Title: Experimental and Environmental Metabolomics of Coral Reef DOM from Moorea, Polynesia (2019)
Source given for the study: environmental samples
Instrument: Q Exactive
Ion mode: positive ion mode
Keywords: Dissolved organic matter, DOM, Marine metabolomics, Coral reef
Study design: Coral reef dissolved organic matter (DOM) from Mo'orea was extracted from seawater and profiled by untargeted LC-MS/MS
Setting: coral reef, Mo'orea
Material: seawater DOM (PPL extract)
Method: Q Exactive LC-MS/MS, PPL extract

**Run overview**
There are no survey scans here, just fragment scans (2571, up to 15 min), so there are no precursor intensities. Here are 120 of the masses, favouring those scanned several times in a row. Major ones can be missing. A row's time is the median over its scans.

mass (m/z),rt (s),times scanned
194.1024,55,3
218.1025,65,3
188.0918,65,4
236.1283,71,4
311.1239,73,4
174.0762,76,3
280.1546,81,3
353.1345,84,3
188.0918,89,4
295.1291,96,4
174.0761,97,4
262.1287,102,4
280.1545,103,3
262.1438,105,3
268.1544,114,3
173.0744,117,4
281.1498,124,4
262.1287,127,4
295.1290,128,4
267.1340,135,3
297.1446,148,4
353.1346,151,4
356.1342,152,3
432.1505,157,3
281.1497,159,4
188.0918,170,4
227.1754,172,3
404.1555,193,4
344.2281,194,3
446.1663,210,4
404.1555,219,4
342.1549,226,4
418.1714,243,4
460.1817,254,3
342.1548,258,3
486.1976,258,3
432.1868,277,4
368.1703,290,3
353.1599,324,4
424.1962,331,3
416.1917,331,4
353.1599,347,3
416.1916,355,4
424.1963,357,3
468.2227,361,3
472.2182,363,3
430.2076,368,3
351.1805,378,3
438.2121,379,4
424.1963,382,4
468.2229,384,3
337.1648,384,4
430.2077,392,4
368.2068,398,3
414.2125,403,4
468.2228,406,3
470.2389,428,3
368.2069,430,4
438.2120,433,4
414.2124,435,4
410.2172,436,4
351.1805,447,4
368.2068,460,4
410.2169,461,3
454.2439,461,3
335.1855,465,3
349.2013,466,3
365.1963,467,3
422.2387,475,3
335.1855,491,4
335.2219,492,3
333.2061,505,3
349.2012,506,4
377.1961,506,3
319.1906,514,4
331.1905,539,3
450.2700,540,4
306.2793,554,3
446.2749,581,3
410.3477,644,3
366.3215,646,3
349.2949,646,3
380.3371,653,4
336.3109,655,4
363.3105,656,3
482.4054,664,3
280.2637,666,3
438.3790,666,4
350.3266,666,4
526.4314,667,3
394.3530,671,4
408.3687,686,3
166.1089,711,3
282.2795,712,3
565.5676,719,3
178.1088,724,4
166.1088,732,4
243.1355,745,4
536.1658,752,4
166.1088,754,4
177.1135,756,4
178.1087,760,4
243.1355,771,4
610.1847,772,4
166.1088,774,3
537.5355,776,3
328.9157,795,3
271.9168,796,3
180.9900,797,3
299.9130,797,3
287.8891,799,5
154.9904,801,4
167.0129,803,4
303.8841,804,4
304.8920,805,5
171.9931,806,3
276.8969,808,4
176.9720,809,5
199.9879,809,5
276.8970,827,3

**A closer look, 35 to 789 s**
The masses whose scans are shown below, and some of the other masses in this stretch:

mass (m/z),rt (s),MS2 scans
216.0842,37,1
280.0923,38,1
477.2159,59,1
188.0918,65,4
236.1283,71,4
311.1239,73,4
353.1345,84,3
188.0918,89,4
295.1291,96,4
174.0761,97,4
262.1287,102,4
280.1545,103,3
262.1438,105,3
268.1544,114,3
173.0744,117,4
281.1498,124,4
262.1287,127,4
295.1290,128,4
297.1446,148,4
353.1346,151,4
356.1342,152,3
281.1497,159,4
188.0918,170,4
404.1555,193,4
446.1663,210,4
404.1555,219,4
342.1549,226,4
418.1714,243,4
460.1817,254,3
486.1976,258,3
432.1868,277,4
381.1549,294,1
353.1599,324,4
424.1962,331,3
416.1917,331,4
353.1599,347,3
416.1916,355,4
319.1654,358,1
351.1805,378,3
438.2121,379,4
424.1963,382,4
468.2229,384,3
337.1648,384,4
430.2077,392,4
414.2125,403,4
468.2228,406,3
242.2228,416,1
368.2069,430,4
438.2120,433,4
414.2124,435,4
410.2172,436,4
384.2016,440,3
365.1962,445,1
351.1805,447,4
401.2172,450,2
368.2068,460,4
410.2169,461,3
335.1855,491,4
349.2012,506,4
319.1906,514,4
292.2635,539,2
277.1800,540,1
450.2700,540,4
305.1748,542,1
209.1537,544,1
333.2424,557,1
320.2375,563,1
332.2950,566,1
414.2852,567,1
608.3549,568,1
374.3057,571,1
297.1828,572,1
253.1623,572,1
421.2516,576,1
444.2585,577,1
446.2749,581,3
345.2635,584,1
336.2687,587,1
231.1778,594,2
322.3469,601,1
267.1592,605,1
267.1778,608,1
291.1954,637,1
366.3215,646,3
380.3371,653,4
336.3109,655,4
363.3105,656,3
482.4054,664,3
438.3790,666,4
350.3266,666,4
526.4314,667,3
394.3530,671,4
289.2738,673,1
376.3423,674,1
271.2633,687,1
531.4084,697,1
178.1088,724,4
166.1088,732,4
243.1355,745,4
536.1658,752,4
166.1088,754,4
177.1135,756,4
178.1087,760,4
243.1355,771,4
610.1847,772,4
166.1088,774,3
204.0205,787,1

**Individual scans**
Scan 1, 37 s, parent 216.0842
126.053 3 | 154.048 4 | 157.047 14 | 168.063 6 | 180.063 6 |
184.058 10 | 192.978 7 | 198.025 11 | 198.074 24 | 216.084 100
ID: Ion C7H15NNaO5+, likely [M+Na]+ of C7H15NO5; structure open. (p = 0.93).
Peak assignments: 216.084 = C7H15NNaO5+ precursor; 198.074 = C7H13NNaO4+; 184.058 = C6H11NNaO4+; 168.063 = C6H11NNaO3+; 157.047 = C5H10NaO4+; 154.048 = C5H9NNaO3+; 126.053 = C4H9NNaO2+

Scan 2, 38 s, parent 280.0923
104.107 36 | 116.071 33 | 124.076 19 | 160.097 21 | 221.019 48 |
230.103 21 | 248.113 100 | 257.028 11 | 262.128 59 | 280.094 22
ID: Tentative composition C8H20NNaO6P+.

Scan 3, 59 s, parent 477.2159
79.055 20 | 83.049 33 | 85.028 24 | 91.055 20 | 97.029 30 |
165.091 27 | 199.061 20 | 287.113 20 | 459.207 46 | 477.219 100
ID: C24H26FN8O2+ fits the precursor's mass; [M+H]+ of C24H25FN8O2. Structure not assigned.
Peak assignments: 477.219 = C24H26FN8O2+ precursor; 459.207 = C24H24FN8O+; 287.113 = C12H13N7O2+•; 165.091 = C10H13O2+; 97.029 = C5H5O2+; 85.028 = C4H5O2+; 83.049 = C5H7O+

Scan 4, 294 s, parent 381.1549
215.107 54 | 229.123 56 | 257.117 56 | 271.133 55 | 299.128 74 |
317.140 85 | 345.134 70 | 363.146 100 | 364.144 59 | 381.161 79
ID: Ion C19H25O8+, likely [M+H]+ of C19H24O8; structure open. (p = 0.94).
Peak assignments: 345.134 = C19H21O6+; 299.128 = C18H19O4+; 271.133 = C17H19O3+; 257.117 = C16H17O3+; 229.123 = C15H17O2+; 215.107 = C14H15O2+

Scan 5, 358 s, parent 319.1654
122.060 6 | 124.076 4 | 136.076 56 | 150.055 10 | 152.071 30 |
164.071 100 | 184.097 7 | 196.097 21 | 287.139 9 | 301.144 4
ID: Ion C17H23N2O4+, likely [M+H]+ of C17H22N2O4; structure open. (p = 0.91).
Peak assignments: 287.139 = C16H19N2O3+; 196.097 = C10H14NO3+; 184.097 = C9H14NO3+; 164.071 = C9H10NO2+; 152.071 = C8H10NO2+; 150.055 = C8H8NO2+; 136.076 = C8H10NO+; 122.060 = C7H8NO+

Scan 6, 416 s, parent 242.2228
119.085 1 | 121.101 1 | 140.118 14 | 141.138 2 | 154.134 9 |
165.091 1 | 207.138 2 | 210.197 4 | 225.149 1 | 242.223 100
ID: Ion C13H28N3O+, likely [M+H]+ of C13H27N3O; structure open. (p = 0.84).
Peak assignments: 242.223 = C13H28N3O+ precursor; 210.197 = C12H24N3+; 154.134 = C8H16N3+; 141.138 = C8H17N2+; 140.118 = C7H14N3+; 121.101 = C9H13+; 119.085 = C9H11+

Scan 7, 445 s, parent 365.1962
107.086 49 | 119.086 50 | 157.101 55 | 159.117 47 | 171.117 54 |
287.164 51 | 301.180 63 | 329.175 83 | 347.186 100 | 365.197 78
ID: Ion formula C20H29O6+; adduct and structure open. (p = 1.00).
Peak assignments: 365.197 = C20H29O6+ precursor; 347.186 = C20H27O5+; 329.175 = C20H25O4+; 301.180 = C19H25O3+; 287.164 = C18H23O3+; 171.117 = C13H15+; 159.117 = C12H15+; 157.101 = C12H13+; 119.086 = C9H11+; 107.086 = C8H11+

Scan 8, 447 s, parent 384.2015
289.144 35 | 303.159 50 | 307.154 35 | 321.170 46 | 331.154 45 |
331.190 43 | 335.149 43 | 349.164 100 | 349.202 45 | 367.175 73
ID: Ion C19H30NO7+, likely [M+NH4]+ of C19H26O7; structure open. (p = 0.98).
Peak assignments: 367.175 = C19H27O7+; 349.164 = C19H25O6+; 335.149 = C18H23O6+; 331.154 = C19H23O5+; 321.170 = C18H25O5+; 307.154 = C17H23O5+; 303.159 = C18H23O4+; 289.144 = C17H21O4+

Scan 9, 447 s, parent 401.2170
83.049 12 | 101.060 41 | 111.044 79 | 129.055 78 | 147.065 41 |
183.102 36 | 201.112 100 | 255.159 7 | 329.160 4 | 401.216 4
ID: Ion formula C20H33O8+; adduct and structure open. (p = 1.00). Likely class: Carboxylic acids and derivatives.
Peak assignments: 401.216 = C20H33O8+ precursor; 255.159 = C14H23O4+; 201.112 = C10H17O4+; 183.102 = C10H15O3+; 147.065 = C6H11O4+; 129.055 = C6H9O3+; 111.044 = C6H7O2+; 101.060 = C5H9O2+; 83.049 = C5H7O+

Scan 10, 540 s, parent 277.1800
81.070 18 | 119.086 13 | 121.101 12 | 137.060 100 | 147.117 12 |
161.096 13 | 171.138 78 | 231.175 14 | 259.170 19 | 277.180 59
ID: Ion formula C17H25O3+; adduct and structure open. (p = 0.99).
Peak assignments: 277.180 = C17H25O3+ precursor; 259.170 = C17H23O2+; 231.175 = C16H23O+; 171.138 = C10H19O2+; 161.096 = C11H13O+; 147.117 = C11H15+; 137.060 = C8H9O2+; 121.101 = C9H13+; 119.086 = C9H11+; 81.070 = C6H9+

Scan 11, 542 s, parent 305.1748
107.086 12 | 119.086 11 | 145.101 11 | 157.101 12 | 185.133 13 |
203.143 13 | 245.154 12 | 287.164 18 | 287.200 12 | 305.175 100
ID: Ion formula C18H25O4+; adduct and structure open. (p = 1.00).
Peak assignments: 305.175 = C18H25O4+ precursor; 287.164 = C18H23O3+; 245.154 = C16H21O2+; 203.143 = C14H19O+; 185.133 = C14H17+; 157.101 = C12H13+; 145.101 = C11H13+; 119.086 = C9H11+; 107.086 = C8H11+

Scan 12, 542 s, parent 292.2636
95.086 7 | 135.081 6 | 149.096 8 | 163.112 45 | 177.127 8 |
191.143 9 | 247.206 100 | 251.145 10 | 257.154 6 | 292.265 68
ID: Ion formula C19H34NO+; adduct and structure open. (p = 1.00). Likely class: Benzene and substituted derivatives.
Peak assignments: 292.265 = C19H34NO+ precursor; 247.206 = C17H27O+; 191.143 = C13H19O+; 177.127 = C12H17O+; 163.112 = C11H15O+; 149.096 = C10H13O+; 135.081 = C9H11O+; 95.086 = C7H11+

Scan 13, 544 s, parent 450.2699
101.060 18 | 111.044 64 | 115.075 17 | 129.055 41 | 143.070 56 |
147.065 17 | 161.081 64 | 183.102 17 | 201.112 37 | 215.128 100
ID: Ion C21H40NO9+, likely [M+NH4]+ of C21H36O9; structure open. (p = 0.98).
Peak assignments: 215.128 = C11H19O4+; 201.112 = C10H17O4+; 183.102 = C10H15O3+; 161.081 = C7H13O4+; 147.065 = C6H11O4+; 143.070 = C7H11O3+; 129.055 = C6H9O3+; 115.075 = C6H11O2+; 111.044 = C6H7O2+; 101.060 = C5H9O2+

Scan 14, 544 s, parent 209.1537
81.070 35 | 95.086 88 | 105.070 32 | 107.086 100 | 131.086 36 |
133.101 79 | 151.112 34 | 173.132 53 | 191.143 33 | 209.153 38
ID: Ion formula C13H21O2+; adduct and structure open. (p = 1.00).
Peak assignments: 209.153 = C13H21O2+ precursor; 191.143 = C13H19O+; 173.132 = C13H17+; 151.112 = C10H15O+; 133.101 = C10H13+; 131.086 = C10H11+; 107.086 = C8H11+; 105.070 = C8H9+; 95.086 = C7H11+; 81.070 = C6H9+

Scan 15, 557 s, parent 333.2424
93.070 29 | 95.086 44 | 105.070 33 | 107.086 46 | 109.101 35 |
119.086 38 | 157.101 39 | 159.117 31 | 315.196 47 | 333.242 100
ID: Ion formula C21H33O3+; adduct and structure open. (p = 1.00).
Peak assignments: 333.242 = C21H33O3+ precursor; 159.117 = C12H15+; 157.101 = C12H13+; 119.086 = C9H11+; 109.101 = C8H13+; 107.086 = C8H11+; 105.070 = C8H9+; 95.086 = C7H11+; 93.070 = C7H9+

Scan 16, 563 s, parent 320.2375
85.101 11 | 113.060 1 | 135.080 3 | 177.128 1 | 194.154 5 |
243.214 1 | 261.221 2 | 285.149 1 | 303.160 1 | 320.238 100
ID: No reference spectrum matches. No confident formula. Low-mass fragments fit 113.060 C6H9O2+, 85.101 C6H13+.

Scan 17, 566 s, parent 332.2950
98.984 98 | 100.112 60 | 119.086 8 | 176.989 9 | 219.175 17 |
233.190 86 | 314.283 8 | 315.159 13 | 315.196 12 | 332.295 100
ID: Ion C22H38NO+, likely [M+H]+ of C22H37NO; structure open. (p = 0.80).
Peak assignments: 332.295 = C22H38NO+ precursor; 233.190 = C16H25O+; 219.175 = C15H23O+; 119.086 = C9H11+; 100.112 = C6H14N+

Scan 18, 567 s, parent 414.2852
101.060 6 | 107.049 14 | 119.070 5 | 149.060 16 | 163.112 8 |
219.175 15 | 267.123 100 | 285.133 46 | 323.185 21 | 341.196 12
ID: Ion formula C22H40NO6+; adduct and structure open. Some main peaks are unassigned, so the spectrum may be mixed.

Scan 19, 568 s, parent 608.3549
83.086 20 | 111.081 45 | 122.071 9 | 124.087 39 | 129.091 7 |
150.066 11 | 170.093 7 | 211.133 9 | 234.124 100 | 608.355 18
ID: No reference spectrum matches. Ranked ion formulas (unconfirmed): C31H50N3O9+ 0.78. If C31H50N3O9+: assigned ions: 234.124 C12H16N3O2+, 211.133 C12H19O3+, 170.093 C7H12N3O2+, 150.066 C7H8N3O+, 129.091 C7H13O2+, 124.087 C6H10N3+, 122.071 C6H8N3+, 111.081 C7H11O+, 83.086 C6H11+.

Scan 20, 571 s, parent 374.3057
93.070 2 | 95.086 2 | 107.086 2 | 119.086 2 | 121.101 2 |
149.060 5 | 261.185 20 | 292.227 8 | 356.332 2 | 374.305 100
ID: Ion C24H40NO2+, likely [M+H]+ of C24H39NO2; structure open. (p = 0.86).
Peak assignments: 374.305 = C24H40NO2+ precursor; 292.227 = C18H30NO2+; 261.185 = C17H25O2+; 149.060 = C9H9O2+; 121.101 = C9H13+; 119.086 = C9H11+; 107.086 = C8H11+; 95.086 = C7H11+; 93.070 = C7H9+

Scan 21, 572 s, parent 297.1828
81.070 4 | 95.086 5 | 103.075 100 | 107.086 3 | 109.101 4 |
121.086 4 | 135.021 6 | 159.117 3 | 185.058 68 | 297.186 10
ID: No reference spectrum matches. Ranked ion formulas (unconfirmed): C13H30O5P+ 0.19. Low-mass fragments fit 103.075 C5H11O2+.

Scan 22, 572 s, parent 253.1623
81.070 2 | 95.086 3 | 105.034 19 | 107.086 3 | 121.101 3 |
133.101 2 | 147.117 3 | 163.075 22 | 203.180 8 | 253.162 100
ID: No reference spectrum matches. No confident formula. Low-mass fragments fit 147.117 C11H15+, 133.101 C10H13+, 121.101 C9H13+, 107.086 C8H11+, 95.086 C7H11+, 81.070 C6H9+.

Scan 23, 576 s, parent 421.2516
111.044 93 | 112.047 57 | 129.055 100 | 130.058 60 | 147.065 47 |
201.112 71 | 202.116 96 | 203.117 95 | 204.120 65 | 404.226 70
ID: Reads as magnesium adduct ion (MgC18H39NO8+). (p = 0.69)

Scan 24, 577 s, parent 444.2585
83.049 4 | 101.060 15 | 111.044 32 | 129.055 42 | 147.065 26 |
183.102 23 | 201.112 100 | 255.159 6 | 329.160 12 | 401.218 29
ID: Tentative composition C20H39NNaO8+. This ion alone may not settle the call. (p = 0.68).
Peak assignments: 255.159 = C14H23O4+; 201.112 = C10H17O4+; 183.102 = C10H15O3+; 147.065 = C6H11O4+; 129.055 = C6H9O3+; 111.044 = C6H7O2+; 101.060 = C5H9O2+; 83.049 = C5H7O+

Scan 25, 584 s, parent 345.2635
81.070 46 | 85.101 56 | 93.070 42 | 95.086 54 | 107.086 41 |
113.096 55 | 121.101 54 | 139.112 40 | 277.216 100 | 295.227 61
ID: Tentatively the lipid FA 18:1;O3 methyl ester (C19H36O5, [M+H]+). (p = 0.52).
Peak assignments: 295.227 = C18H31O3+; 277.216 = C18H29O2+; 139.112 = C9H15O+; 121.101 = C9H13+; 113.096 = C7H13O+; 107.086 = C8H11+; 95.086 = C7H11+; 93.070 = C7H9+; 85.101 = C6H13+; 81.070 = C6H9+

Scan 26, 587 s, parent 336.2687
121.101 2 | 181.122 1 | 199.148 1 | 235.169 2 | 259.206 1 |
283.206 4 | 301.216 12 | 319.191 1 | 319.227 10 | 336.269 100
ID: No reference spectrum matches. No confident formula. Low-mass fragments fit 121.101 C9H13+.

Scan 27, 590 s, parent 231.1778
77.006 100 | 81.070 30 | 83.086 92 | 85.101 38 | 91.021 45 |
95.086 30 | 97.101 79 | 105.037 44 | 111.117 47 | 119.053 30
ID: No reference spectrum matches. Ranked ion formulas (unconfirmed): C13H27OS+ 0.84. Top candidate: [M+H]+ of C13H26OS. If C13H27OS+: assigned ions: 119.053 C5H11OS+, 111.117 C8H15+, 105.037 C4H9OS+, 97.101 C7H13+, 95.086 C7H11+, 91.021 C3H7OS+, 85.101 C6H13+, 83.086 C6H11+, 81.070 C6H9+, 77.006 C2H5OS+.

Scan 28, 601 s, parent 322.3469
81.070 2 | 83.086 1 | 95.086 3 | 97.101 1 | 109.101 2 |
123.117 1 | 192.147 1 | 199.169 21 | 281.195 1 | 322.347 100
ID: Tentative composition C22H44N+. This ion alone may not settle the call.

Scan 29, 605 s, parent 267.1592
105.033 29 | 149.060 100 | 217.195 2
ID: Tentatively 2-(2-butoxyethoxy)ethyl benzoate, CCCCOCCOCCOC(=O)c1ccccc1 (C15H22O4, [M+H]+). (p = 0.70). Likely class: Benzene and substituted derivatives.
Peak assignments: 149.060 = C9H9O2+; 105.033 = C7H5O+
Possible structures for C15H22O4 [M+H]+ (probability): 70% 2-(2-butoxyethoxy)ethyl benzoate, CCCCOCCOCCOC(=O)c1ccccc1; 30% not listed

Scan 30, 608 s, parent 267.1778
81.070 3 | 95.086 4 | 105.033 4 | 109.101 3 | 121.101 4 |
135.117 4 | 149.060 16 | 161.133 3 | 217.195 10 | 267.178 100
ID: Tentative composition C16H27OS+. This scan alone may not settle the call. (p = 0.81).
Peak assignments: 267.178 = C16H27OS+ precursor; 217.195 = C16H25+; 161.133 = C12H17+; 135.117 = C10H15+; 121.101 = C9H13+; 109.101 = C8H13+; 105.033 = C7H5O+; 95.086 = C7H11+; 81.070 = C6H9+

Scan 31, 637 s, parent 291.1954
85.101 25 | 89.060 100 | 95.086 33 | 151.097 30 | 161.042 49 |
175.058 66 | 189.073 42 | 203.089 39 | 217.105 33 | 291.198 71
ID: Ion C18H27O3+, likely [M+H]+ of C18H26O3; structure open. (p = 0.86).
Peak assignments: 291.198 = C18H27O3+ precursor; 95.086 = C7H11+; 85.101 = C6H13+

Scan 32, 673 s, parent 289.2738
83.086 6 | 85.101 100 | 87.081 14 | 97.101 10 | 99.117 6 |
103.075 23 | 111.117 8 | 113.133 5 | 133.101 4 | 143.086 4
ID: Ion C17H37O3+, likely [M+H]+ of C17H36O3; structure open. (p = 0.94).
Peak assignments: 113.133 = C8H17+; 111.117 = C8H15+; 103.075 = C5H11O2+; 99.117 = C7H15+; 97.101 = C7H13+; 87.081 = C5H11O+; 85.101 = C6H13+; 83.086 = C6H11+

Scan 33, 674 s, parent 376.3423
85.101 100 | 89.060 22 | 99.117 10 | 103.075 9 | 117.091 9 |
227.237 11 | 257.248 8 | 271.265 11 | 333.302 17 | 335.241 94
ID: Ion formula C21H46NO4+; adduct and structure open. (p = 0.99). Likely class: Organooxygen compounds.
Peak assignments: 257.248 = C16H33O2+; 227.237 = C15H31O+; 117.091 = C6H13O2+; 103.075 = C5H11O2+; 99.117 = C7H15+; 85.101 = C6H13+

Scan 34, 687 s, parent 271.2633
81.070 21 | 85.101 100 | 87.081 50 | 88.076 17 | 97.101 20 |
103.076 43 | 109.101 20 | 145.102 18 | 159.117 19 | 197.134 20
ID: Ion C17H35O2+, likely [M+H]+ of C17H34O2; structure open. (p = 0.82). Likely class: Fatty Acyls.
Peak assignments: 109.101 = C8H13+; 103.076 = C5H11O2+; 97.101 = C7H13+; 87.081 = C5H11O+; 85.101 = C6H13+; 81.070 = C6H9+

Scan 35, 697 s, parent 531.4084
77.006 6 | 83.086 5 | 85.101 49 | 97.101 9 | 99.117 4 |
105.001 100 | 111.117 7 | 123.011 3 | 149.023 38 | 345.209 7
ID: Ion C30H59O5S+, likely [M+H]+ of C30H58O5S; structure open. (p = 0.94). Likely class: Carboxylic acids and derivatives.
Peak assignments: 345.209 = C18H33O4S+; 111.117 = C8H15+; 105.001 = C3H5O2S+; 99.117 = C7H15+; 97.101 = C7H13+; 85.101 = C6H13+; 83.086 = C6H11+; 77.006 = C2H5OS+

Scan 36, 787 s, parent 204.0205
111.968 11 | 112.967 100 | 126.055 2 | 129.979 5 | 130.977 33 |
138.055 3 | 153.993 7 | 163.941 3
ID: Reads as inorganic or metal-containing ion. (p = 0.80)

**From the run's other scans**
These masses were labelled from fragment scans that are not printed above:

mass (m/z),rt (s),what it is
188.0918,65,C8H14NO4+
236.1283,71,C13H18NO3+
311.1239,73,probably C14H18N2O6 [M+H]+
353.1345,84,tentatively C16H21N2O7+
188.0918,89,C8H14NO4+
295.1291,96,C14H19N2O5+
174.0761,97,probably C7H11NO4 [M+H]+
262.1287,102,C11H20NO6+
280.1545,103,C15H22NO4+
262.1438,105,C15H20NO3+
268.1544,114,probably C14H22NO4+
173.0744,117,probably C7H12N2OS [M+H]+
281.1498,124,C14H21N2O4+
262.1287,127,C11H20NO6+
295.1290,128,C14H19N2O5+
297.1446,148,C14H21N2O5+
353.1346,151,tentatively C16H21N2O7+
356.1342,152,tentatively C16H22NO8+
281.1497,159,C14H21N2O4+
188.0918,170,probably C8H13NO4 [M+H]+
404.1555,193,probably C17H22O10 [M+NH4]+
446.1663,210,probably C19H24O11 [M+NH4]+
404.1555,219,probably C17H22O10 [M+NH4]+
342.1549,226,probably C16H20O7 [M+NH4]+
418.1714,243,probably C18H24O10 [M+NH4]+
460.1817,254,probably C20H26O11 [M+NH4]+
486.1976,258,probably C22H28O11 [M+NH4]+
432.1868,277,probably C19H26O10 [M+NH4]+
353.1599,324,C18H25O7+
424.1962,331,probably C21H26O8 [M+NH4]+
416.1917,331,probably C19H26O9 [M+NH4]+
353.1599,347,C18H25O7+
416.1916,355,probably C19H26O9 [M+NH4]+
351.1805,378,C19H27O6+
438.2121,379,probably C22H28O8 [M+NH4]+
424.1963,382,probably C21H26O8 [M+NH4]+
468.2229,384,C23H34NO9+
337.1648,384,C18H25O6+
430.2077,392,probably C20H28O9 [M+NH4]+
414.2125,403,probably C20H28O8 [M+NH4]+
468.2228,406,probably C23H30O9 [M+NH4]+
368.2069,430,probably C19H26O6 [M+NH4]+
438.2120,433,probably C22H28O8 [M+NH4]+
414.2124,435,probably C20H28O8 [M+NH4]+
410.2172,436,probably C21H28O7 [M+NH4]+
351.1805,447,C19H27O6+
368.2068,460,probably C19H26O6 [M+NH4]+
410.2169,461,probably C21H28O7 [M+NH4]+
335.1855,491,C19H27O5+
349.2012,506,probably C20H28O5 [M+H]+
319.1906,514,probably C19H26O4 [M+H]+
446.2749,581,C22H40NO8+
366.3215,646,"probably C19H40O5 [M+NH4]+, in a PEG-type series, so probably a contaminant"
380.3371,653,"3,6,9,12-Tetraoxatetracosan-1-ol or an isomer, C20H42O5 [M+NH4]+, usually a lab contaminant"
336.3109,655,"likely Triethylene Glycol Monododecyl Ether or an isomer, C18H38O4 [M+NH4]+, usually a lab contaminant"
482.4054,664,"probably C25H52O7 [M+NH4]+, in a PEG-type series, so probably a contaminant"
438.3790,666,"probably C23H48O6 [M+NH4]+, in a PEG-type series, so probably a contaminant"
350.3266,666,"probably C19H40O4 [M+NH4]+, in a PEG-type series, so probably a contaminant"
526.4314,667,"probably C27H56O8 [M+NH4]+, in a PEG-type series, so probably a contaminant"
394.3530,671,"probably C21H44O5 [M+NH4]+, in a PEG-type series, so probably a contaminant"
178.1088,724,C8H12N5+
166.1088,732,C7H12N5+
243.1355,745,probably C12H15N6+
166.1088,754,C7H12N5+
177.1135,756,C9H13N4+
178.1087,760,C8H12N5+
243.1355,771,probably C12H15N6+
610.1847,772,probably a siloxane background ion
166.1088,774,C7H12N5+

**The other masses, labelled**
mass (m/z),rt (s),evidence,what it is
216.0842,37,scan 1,probably C7H15NO5 [M+Na]+
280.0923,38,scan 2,tentatively C8H20NNaO6P+
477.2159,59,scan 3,probably C24H25FN8O2 [M+H]+
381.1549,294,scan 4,probably C19H24O8 [M+H]+
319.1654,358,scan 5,probably C17H22N2O4 [M+H]+
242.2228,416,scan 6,probably C13H27N3O [M+H]+
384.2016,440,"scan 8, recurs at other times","probably C19H26O7 [M+NH4]+ (perhaps background, or a peak's tail)"
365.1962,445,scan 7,C20H29O6+
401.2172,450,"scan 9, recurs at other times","C20H33O8+ (perhaps background, or a peak's tail)"
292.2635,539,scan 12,C19H34NO+
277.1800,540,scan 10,C17H25O3+
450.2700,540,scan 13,probably C21H36O9 [M+NH4]+
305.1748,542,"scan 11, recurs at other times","C18H25O4+ (perhaps background, or a peak's tail)"
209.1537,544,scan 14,C13H21O2+
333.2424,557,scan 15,C21H33O3+
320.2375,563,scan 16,unlabelled
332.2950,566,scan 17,probably C22H37NO [M+H]+
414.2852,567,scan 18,probably C22H40NO6+ (the spectrum may be mixed)
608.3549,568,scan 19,unlabelled
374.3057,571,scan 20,probably C24H39NO2 [M+H]+
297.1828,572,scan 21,unlabelled
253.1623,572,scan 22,unlabelled
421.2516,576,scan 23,probably a magnesium adduct ion
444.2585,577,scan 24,tentatively C20H39NNaO8+
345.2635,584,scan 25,"tentatively FA 18:1;O3 methyl ester, C19H36O5 [M+H]+"
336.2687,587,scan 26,unlabelled
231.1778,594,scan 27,unlabelled
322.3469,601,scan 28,tentatively C22H44N+
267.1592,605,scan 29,"tentatively 2-(2-butoxyethoxy)ethyl benzoate, C15H22O4 [M+H]+, usually a lab contaminant"
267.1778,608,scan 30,tentatively C16H27OS+
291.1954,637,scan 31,probably C18H26O3 [M+H]+
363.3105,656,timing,"probably [M+H]+ of the molecule that gives 380.3371 (3,6,9,12-Tetraoxatetracosan-1-ol or an isomer), usually a lab contaminant"
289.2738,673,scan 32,probably C17H36O3 [M+H]+
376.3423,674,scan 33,C21H46NO4+
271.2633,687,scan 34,probably C17H34O2 [M+H]+
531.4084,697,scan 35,probably C30H58O5S [M+H]+
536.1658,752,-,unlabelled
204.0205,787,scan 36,probably an inorganic or metal-containing ion

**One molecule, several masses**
- At 653 s, 2 masses probably come from one molecule, 3,6,9,12-Tetraoxatetracosan-1-ol or an isomer (C20H42O5), usually a lab contaminant: 380.3371 [M+NH4]+ and 363.3105 [M+H]+.